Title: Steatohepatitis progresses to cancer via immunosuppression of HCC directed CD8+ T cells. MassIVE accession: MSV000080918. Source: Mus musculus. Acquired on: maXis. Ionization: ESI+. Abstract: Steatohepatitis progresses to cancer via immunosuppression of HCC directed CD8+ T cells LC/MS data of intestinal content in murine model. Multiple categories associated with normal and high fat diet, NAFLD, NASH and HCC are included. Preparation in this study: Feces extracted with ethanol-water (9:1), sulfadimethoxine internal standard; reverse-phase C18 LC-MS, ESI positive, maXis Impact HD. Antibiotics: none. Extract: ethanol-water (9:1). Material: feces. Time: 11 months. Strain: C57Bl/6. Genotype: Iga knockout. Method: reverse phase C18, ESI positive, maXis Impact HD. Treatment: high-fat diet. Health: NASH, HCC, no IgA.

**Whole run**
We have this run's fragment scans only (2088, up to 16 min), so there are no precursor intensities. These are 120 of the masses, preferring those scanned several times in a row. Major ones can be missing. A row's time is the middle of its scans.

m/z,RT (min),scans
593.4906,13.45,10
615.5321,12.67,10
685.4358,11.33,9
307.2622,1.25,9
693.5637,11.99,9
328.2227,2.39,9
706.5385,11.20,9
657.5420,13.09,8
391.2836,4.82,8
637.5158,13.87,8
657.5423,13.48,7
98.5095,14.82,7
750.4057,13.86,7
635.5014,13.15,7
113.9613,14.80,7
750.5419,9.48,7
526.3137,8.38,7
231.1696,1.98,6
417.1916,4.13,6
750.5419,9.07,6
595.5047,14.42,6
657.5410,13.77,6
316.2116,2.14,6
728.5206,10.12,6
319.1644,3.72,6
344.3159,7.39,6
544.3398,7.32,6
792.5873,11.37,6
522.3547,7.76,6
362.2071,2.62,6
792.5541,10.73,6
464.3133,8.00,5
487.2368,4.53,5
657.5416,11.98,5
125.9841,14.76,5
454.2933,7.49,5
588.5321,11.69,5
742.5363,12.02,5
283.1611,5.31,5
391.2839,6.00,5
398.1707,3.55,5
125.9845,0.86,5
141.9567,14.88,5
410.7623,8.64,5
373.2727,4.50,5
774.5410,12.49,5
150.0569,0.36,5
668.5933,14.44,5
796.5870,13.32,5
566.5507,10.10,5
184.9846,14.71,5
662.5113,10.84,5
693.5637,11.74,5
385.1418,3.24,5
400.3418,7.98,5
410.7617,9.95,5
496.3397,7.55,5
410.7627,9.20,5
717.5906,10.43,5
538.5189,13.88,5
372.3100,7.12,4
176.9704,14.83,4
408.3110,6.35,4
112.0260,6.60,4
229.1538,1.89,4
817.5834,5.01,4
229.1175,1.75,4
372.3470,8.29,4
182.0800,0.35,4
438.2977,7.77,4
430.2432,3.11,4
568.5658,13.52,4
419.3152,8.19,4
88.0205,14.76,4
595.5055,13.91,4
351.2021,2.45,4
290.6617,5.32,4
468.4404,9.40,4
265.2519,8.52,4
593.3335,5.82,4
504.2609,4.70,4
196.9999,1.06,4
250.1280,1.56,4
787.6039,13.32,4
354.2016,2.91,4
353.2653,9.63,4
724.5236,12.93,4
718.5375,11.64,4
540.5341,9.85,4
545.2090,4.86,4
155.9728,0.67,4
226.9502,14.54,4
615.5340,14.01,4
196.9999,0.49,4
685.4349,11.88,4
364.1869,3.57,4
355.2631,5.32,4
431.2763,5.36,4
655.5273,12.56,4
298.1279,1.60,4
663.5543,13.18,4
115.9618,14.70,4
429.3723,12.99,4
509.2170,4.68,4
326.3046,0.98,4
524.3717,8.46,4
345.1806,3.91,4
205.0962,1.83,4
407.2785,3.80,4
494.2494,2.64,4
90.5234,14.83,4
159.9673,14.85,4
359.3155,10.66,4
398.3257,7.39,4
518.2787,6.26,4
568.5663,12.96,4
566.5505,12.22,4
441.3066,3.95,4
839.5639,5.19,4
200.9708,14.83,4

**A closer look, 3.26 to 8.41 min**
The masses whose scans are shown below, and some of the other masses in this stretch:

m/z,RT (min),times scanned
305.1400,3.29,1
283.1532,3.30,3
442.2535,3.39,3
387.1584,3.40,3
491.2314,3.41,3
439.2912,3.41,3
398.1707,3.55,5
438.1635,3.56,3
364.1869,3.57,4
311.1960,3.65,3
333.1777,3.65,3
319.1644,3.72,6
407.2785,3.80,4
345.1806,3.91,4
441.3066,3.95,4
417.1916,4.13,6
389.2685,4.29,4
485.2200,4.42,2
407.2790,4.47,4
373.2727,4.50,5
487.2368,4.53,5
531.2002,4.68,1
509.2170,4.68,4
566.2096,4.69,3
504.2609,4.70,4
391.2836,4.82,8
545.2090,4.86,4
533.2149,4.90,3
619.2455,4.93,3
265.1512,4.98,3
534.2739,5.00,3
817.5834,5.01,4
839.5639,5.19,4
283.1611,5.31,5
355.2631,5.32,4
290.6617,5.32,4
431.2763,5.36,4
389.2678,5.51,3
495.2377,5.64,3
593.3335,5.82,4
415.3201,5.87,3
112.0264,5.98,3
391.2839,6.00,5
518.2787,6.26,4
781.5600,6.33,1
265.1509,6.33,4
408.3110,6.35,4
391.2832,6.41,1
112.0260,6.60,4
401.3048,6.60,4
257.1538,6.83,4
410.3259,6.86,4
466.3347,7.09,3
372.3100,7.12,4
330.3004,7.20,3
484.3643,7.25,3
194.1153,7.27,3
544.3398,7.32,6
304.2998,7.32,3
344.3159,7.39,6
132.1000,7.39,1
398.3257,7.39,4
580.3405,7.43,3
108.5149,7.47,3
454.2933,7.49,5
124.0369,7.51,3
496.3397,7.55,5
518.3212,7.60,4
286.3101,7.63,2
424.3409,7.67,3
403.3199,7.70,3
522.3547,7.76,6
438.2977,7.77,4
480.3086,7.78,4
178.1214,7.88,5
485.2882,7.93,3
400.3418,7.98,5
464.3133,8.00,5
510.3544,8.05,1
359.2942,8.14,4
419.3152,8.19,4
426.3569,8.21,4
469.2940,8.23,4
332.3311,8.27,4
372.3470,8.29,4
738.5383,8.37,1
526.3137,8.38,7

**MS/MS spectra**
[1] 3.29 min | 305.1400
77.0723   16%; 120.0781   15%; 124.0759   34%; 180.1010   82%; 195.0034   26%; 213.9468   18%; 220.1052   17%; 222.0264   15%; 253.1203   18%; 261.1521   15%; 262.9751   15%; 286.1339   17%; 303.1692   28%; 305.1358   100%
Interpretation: Precursor loses CO2 to 261.1521.

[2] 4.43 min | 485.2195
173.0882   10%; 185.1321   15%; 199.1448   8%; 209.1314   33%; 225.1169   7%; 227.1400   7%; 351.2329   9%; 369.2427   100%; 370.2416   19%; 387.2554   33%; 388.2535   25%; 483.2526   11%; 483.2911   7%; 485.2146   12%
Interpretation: Composition C24H37O8S+; not identified further. Estimated probability 0.98. Likely class: Steroids and steroid derivatives.
Peaks:
- 485.2146 precursor
- 387.2554 C24H35O4+ (loss of H2O4S)
- 369.2427 C21H37O3S+ (loss of C3O5)
- 351.2329 C21H35O2S+ (loss of C3H2O6)
- 225.1169 C9H21O4S+
- 209.1314 C16H17+
- 185.1321 C14H17+

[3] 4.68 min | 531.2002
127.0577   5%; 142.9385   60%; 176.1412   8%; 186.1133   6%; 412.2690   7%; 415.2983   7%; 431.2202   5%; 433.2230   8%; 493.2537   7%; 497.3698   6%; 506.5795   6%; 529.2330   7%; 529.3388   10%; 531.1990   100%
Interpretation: Precursor loses H3PO4 to 433.2230.

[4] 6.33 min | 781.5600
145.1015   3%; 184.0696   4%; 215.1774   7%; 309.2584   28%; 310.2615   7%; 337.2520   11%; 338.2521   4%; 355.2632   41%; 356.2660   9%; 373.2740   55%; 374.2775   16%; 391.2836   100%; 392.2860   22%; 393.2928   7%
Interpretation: Composition C48H77O8+; not identified further. Estimated probability 1.00. Likely class: Steroids and steroid derivatives.
Peaks:
- 391.2836 C24H39O4+
- 373.2740 C24H37O3+
- 355.2632 C24H35O2+
- 337.2520 C24H33O+
- 309.2584 C23H33+

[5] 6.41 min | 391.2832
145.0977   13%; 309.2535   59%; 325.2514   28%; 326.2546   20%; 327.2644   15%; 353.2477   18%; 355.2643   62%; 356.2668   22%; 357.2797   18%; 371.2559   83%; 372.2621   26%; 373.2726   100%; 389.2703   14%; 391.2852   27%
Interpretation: [M+H]+ of C24H38O4; probably 12-Ketolithocholic acid, CC(CCC(=O)O)C1CCC2C3CCC4CC(O)CCC4(C)C3CC(=O)C12C or a near isomer.

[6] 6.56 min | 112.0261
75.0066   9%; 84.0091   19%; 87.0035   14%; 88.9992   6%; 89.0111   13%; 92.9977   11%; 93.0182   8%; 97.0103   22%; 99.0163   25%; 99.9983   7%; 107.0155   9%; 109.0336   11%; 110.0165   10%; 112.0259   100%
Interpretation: Low-mass fragments fit 84.0091 C3H2NO2+.

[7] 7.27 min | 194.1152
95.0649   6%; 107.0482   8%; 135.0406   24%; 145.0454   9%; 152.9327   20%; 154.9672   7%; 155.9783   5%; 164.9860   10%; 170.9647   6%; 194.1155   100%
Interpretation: Tentative composition C9H17NNaO2+.

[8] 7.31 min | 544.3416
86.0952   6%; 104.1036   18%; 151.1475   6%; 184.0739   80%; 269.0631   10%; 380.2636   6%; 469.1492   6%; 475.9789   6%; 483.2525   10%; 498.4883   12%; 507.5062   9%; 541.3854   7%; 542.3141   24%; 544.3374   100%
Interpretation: Tentatively the lipid LPC 20:4 (C28H50NO7P, [M+H]+).

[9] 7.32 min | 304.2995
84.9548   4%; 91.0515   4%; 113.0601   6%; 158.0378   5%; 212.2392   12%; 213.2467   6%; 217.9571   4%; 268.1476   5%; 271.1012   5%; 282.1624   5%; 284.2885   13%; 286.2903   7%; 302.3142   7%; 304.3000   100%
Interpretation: Tentative composition C21H38N+.

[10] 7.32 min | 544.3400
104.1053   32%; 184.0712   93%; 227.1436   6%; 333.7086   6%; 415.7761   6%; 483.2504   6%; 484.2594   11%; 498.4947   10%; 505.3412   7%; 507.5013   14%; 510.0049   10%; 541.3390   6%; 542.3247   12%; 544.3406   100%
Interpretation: Composition C28H51NO7P+; not identified further.

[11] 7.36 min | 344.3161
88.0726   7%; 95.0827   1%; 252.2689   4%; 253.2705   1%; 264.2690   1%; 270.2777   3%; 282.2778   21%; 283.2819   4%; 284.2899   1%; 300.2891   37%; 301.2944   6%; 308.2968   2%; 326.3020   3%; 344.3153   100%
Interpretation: Ion C20H42NO3+, likely [M+H]+ of C20H41NO3; structure open. Estimated probability 0.73.
Candidates for C20H41NO3 [M+H]+, with the chance of each:
- 4-(hydroxymethyl)-2-methyl-6-tetradecyl-1,3-oxazinan-5-ol, CCCCCCCCCCCCCCC1OC(C)NC(CO)C1O (0.10)
- not listed (0.90)
Peaks:
- 344.3153 precursor
- 308.2968 C20H38NO+ (loss of 2 H2O)
- 300.2891 C18H38NO2+ (loss of C2H4O)
- 282.2778 C18H36NO+ (loss of C2H6O2)
- 270.2777 C17H36NO+ (loss of C3H6O2)
- 252.2689 C17H34N+ (loss of C3H8O3)

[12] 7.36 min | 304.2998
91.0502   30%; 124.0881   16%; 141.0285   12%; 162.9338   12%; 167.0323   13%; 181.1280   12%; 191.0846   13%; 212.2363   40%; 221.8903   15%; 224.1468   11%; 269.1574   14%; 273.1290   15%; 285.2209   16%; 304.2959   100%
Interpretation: No annotation.

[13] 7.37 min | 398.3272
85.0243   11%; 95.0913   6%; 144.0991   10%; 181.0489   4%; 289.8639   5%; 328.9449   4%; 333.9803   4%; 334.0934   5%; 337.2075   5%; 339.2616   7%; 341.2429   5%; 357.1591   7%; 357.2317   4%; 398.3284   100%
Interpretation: Composition C23H44NO4+; not identified further. A better scan would help confirm this.

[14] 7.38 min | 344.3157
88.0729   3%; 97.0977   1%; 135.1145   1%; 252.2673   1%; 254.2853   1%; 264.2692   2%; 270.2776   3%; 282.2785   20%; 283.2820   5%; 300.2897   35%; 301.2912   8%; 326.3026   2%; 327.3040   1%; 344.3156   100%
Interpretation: Ion C20H42NO3+, likely [M+H]+ of C20H41NO3; structure open. Estimated probability 0.74.
Candidates for C20H41NO3 [M+H]+, with the chance of each:
- 4-(hydroxymethyl)-2-methyl-6-tetradecyl-1,3-oxazinan-5-ol, CCCCCCCCCCCCCCC1OC(C)NC(CO)C1O (0.10)
- not listed (0.90)
Peaks:
- 344.3156 precursor
- 300.2897 C18H38NO2+ (loss of C2H4O)
- 282.2785 C18H36NO+ (loss of C2H6O2)
- 270.2776 C17H36NO+ (loss of C3H6O2)
- 264.2692 C18H34N+

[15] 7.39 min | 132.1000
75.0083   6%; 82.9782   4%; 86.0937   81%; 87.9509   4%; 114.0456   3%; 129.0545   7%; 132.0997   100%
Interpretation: Precursor loses CH2O2 to 86.0937.

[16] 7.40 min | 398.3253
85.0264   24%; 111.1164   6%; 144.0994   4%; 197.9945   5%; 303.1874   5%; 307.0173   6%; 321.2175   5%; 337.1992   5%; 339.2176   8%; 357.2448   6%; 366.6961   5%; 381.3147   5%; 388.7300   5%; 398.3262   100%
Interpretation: Composition C23H44NO4+; not identified further. A better scan would help confirm this.

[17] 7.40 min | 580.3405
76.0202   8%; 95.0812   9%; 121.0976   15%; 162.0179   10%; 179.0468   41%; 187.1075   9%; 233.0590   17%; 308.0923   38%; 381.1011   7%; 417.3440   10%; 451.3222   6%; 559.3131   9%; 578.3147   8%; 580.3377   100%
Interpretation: Ion C30H50N3O6S+, likely [M+H]+ of C30H49N3O6S; structure open. Estimated probability 0.75. Likely class: Carboxylic acids and derivatives.
Candidates for C30H49N3O6S [M+H]+, with the chance of each:
- CC(C)=CCCC(C)=CCCC(C)=CCCC(C)=CCSCC(NC(=O)CCC(N)C(=O)O)C(=O)NCC(=O)O (0.38)
- CC(C)=CCCC(C)=CCCC(C)=CCCC(C)=CCNC(CCC(=O)NC(CS)C(=O)NCC(=O)O)C(=O)O (0.07)
- not listed (0.55)
Peaks:
- 580.3377 precursor
- 187.1075 C8H15N2O3+
- 121.0976 C4H13N2O2+

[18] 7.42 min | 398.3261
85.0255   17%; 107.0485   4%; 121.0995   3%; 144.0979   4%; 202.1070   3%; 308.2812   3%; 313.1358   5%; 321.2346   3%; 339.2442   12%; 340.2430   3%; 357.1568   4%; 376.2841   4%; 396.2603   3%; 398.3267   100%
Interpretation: Composition C23H44NO4+; not identified further. A better scan would help confirm this.

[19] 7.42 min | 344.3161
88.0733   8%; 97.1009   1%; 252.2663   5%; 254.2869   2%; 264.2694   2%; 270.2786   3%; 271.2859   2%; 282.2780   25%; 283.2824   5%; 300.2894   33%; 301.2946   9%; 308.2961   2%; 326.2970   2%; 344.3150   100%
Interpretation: Ion C20H42NO3+, likely [M+H]+ of C20H41NO3; structure open. Estimated probability 0.72.
Candidates for C20H41NO3 [M+H]+, with the chance of each:
- 4-(hydroxymethyl)-2-methyl-6-tetradecyl-1,3-oxazinan-5-ol, CCCCCCCCCCCCCCC1OC(C)NC(CO)C1O (0.10)
- not listed (0.90)
Peaks:
- 344.3150 precursor
- 308.2961 C20H38NO+ (loss of 2 H2O)
- 300.2894 C18H38NO2+ (loss of C2H4O)
- 282.2780 C18H36NO+ (loss of C2H6O2)
- 270.2786 C17H36NO+ (loss of C3H6O2)
- 264.2694 C18H34N+

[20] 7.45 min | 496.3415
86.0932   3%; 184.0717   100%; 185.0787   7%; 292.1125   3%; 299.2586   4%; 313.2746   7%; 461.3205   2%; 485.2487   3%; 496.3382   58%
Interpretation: Composition C24H51NO7P+; not identified further. Estimated probability 0.98. Likely class: Glycerophospholipids. A better scan would help confirm this.
Peaks:
- 496.3382 precursor
- 313.2746 C19H37O3+ (loss of C5H14NO4P)

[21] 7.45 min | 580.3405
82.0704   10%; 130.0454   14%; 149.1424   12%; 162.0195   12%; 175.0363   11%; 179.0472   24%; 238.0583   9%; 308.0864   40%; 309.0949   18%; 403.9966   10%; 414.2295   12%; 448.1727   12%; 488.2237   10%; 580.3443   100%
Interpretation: Tentative composition C30H50N3O6S+. A better scan would help confirm this. Estimated probability 0.73.
Candidates for C30H49N3O6S [M+H]+, with the chance of each:
- CC(C)=CCCC(C)=CCCC(C)=CCCC(C)=CCSCC(NC(=O)CCC(N)C(=O)O)C(=O)NCC(=O)O (0.27)
- CC(C)=CCCC(C)=CCCC(C)=CCCC(C)=CCNC(CCC(=O)NC(CS)C(=O)NCC(=O)O)C(=O)O (0.04)
- not listed (0.69)
Peaks:
- 580.3443 precursor
- 309.0949 C19H17O2S+
- 238.0583 C10H10N2O5+•
- 179.0472 C5H11N2O3S+
- 175.0363 C8H5N3O2+•

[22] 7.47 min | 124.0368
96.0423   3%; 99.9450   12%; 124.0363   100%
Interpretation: Tentative composition C4H7NNaO2+. A better scan would help confirm this.

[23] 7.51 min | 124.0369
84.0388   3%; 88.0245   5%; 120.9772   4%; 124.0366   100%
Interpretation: Tentative composition C4H7NNaO2+. A better scan would help confirm this.

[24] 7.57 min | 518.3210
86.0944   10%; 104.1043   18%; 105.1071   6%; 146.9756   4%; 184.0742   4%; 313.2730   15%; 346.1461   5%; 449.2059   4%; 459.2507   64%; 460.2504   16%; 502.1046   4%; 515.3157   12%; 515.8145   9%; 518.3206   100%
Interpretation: Probably LPC 16:0, C24H50NO7P, as [M+Na]+. Estimated probability 0.73.
Peaks:
- 518.3206 precursor
- 459.2507 C21H41NaO7P+ (loss of C3H9N)
- 313.2730 C19H37O3+

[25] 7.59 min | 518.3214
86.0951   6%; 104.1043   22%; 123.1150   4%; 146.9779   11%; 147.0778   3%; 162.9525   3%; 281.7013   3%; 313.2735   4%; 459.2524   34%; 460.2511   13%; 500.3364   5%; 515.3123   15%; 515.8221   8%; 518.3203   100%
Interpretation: Composition C24H50NNaO7P+; not identified further. A better scan would help confirm this.

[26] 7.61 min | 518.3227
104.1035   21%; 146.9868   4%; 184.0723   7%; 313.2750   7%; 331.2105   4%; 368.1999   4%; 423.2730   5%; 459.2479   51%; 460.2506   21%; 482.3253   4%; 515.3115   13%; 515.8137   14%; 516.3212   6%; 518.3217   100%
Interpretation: Composition C24H50NNaO7P+; not identified further. A better scan would help confirm this.

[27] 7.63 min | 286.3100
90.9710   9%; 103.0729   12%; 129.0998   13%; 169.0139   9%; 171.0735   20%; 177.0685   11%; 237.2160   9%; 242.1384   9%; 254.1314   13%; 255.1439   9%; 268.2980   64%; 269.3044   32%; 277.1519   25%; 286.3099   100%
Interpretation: Tentatively the lipid SPB 18:0;O (C18H39NO, [M+H]+).

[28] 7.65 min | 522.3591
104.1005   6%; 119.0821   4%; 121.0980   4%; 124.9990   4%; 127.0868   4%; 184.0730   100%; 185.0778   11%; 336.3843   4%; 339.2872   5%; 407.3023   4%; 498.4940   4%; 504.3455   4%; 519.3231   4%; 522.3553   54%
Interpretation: Composition C26H53NO7P+; not identified further. A better scan would help confirm this. Estimated probability 0.93.
Peaks:
- 522.3553 precursor
- 339.2872 C21H39O3+ (loss of C5H14NO4P)
- 184.0730 C5H15NO4P+
- 124.9990 C2H6O4P+

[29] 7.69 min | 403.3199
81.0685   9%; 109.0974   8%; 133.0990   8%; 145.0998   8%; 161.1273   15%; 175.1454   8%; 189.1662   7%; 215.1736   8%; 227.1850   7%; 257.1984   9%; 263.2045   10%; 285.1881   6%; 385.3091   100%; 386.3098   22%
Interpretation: Ion C26H43O3+, likely [M+H]+ of C26H42O3; structure open. Estimated probability 0.71. Likely class: Steroids and steroid derivatives.
Candidates for C26H42O3 [M+H]+, with the chance of each:
- CC(CCC(C)C1CCC2C3CC=C4CC(O)CCC4(C)C3CCC12C)C(=O)O (0.21)
- not listed (0.79)
Peaks:
- 385.3091 C26H41O2+ (loss of H2O)

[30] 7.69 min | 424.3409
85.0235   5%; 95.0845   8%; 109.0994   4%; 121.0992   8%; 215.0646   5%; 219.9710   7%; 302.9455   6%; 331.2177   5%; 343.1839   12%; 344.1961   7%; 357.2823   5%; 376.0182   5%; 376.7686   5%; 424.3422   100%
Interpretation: Composition C25H46NO4+; not identified further. A better scan would help confirm this.

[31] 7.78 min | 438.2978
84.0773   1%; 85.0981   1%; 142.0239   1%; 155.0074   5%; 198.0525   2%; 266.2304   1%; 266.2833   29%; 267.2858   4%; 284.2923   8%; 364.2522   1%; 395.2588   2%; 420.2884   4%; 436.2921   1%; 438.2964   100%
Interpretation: Tentatively the lipid LPE O-16:1 (C21H44NO6P, [M+H]+). A better scan would help confirm this. Estimated probability 0.59.
Peaks:
- 438.2964 precursor
- 420.2884 C21H43NO5P+ (loss of H2O)
- 266.2833 C18H36N+ (loss of C3H9O6P)
- 198.0525 C5H13NO5P+

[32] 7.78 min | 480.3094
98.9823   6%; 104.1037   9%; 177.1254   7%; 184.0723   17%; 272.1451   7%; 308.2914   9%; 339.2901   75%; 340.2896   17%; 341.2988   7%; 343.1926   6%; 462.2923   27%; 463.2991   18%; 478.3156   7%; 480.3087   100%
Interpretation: Tentative composition C23H47NO7P+. Estimated probability 0.89. Likely class: Glycerophospholipids.
Peaks:
- 480.3087 precursor
- 339.2901 C21H39O3+ (loss of C2H8NO4P)
- 184.0723 C5H15NO4P+

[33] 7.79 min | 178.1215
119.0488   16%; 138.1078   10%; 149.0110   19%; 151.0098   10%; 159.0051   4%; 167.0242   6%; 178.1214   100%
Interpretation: Tentative composition C11H16NO+. A better scan would help confirm this.

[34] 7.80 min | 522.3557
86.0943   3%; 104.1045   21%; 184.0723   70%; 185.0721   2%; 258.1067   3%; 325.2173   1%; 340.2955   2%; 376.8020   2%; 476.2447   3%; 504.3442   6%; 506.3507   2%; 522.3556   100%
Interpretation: Composition C26H53NO7P+; not identified further. Estimated probability 0.96. Likely class: Glycerophospholipids. A better scan would help confirm this.
Peaks:
- 522.3556 precursor
- 504.3442 C26H51NO6P+ (loss of H2O)
- 184.0723 C5H15NO4P+

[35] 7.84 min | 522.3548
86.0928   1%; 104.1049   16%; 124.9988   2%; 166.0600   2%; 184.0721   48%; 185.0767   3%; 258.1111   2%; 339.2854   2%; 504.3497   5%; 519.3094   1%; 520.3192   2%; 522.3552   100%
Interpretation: Composition C26H53NO7P+; not identified further. Estimated probability 0.98. Likely class: Glycerophospholipids. A better scan would help confirm this.
Peaks:
- 522.3552 precursor
- 184.0721 C5H15NO4P+

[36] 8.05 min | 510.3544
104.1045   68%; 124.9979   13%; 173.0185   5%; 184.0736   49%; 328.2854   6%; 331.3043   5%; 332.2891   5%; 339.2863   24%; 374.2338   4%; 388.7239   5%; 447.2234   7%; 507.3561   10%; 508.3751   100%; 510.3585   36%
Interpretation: Ion C25H53NO7P+, likely [M+H]+ of C25H52NO7P; structure open. Some main peaks are unassigned, so the spectrum may be mixed.

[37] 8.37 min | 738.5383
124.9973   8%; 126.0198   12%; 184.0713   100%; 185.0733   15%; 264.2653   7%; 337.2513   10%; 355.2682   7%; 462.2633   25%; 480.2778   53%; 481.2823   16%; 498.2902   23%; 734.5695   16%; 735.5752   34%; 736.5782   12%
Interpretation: Lipid: PC O-34:5 (C42H76NO7P, [M+H]+).
Peaks:
- 462.2633 C22H41NO7P+

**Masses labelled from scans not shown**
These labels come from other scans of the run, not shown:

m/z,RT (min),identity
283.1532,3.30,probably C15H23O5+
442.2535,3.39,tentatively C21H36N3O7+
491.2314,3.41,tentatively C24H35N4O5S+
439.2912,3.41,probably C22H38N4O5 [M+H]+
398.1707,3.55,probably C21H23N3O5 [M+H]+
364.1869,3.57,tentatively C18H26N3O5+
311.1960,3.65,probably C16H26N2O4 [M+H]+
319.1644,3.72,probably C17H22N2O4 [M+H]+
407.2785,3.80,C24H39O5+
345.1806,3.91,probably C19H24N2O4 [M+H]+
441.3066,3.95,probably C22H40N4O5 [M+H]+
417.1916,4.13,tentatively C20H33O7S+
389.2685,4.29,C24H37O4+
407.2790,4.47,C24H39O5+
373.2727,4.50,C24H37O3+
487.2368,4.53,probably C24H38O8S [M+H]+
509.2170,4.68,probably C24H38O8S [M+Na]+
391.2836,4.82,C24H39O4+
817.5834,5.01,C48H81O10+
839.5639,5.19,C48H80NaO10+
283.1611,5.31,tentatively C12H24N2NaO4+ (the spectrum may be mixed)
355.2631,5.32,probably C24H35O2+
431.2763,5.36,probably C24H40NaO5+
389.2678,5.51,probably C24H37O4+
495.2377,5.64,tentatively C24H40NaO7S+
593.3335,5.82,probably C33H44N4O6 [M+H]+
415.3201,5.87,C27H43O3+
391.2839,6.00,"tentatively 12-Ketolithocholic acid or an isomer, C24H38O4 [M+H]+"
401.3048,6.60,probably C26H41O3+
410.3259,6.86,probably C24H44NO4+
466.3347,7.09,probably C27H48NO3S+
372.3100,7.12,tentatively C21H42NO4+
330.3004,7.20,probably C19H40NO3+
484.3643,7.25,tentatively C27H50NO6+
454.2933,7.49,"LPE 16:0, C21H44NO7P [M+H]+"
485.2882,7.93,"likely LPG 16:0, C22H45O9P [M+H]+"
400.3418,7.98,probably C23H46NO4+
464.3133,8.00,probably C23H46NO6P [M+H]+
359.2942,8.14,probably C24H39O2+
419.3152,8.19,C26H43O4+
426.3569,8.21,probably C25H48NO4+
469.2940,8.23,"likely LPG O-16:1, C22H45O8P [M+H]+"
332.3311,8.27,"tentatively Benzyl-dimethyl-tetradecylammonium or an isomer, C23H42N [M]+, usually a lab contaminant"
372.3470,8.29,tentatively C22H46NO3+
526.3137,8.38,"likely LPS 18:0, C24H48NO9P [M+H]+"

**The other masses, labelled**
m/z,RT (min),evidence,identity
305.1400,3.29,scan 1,unknown
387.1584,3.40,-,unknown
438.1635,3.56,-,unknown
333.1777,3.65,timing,probably [M+Na]+ of the molecule that gives 311.1960 (C16H26N2O4)
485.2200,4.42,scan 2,C24H37O8S+
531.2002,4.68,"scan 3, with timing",probably [M+2Na-H]+ of the molecule that gives 509.2170 (C24H38O8S)
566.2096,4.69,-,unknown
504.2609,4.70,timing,probably [M+NH4]+ of the molecule that gives 509.2170 (C24H38O8S)
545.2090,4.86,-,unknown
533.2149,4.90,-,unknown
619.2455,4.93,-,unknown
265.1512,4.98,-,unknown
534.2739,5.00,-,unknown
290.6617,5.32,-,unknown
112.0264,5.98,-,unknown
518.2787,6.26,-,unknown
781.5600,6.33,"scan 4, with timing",probably [2M+H]+ of the molecule that gives 391.2832 (likely 12-Ketolithocholic acid or an isomer)
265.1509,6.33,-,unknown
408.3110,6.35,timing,probably [M+NH4]+ of the molecule that gives 391.2832 (likely 12-Ketolithocholic acid or an isomer)
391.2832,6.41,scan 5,"likely 12-Ketolithocholic acid or an isomer, C24H38O4 [M+H]+"
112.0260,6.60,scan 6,unknown
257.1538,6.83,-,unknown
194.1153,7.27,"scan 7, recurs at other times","tentatively C9H17NNaO2+ (perhaps background, or a peak's tail)"
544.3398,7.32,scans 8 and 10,"tentatively LPC 20:4, C28H50NO7P [M+H]+"
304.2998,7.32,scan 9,tentatively C21H38N+
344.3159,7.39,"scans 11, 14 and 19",probably C20H41NO3 [M+H]+
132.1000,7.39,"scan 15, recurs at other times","unknown (perhaps background, or a peak's tail)"
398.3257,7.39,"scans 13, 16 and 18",probably C23H44NO4+
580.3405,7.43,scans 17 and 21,probably C30H49N3O6S [M+H]+
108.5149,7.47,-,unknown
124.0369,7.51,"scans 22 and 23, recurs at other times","tentatively C4H7NNaO2+ (perhaps background, or a peak's tail)"
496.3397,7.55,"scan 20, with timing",probably [M+H]+ of the molecule that gives 518.3212 (likely LPC 16:0)
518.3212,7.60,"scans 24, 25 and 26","likely LPC 16:0, C24H50NO7P [M+Na]+"
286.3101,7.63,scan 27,"tentatively SPB 18:0;O, C18H39NO [M+H]+"
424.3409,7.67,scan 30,probably C25H46NO4+
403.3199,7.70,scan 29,probably C26H42O3 [M+H]+
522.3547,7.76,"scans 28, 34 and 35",probably C26H53NO7P+
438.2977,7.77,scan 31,"tentatively LPE O-16:1, C21H44NO6P [M+H]+"
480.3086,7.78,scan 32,tentatively C23H47NO7P+
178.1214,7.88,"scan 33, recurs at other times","tentatively C11H16NO+ (perhaps background, or a peak's tail)"
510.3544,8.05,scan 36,probably C25H52NO7P [M+H]+ (the spectrum may be mixed)
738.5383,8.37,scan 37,"PC O-34:5, C42H76NO7P [M+H]+"

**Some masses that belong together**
- At 3.65 min, 2 masses probably come from one molecule, C16H26N2O4: 311.1960 [M+H]+ and 333.1777 [M+Na]+.
- At 4.68 min, 3 masses probably come from one molecule, C24H38O8S: 509.2170 [M+Na]+, 504.2609 [M+NH4]+ and 531.2002 [M+2Na-H]+.
- At 6.41 min, 3 masses probably come from one molecule, likely 12-Ketolithocholic acid or an isomer (C24H38O4): 391.2832 [M+H]+, 408.3110 [M+NH4]+ and 781.5600 [2M+H]+.
- At 7.60 min, 2 masses probably come from one molecule, likely LPC 16:0 (C24H50NO7P): 518.3212 [M+Na]+ and 496.3397 [M+H]+.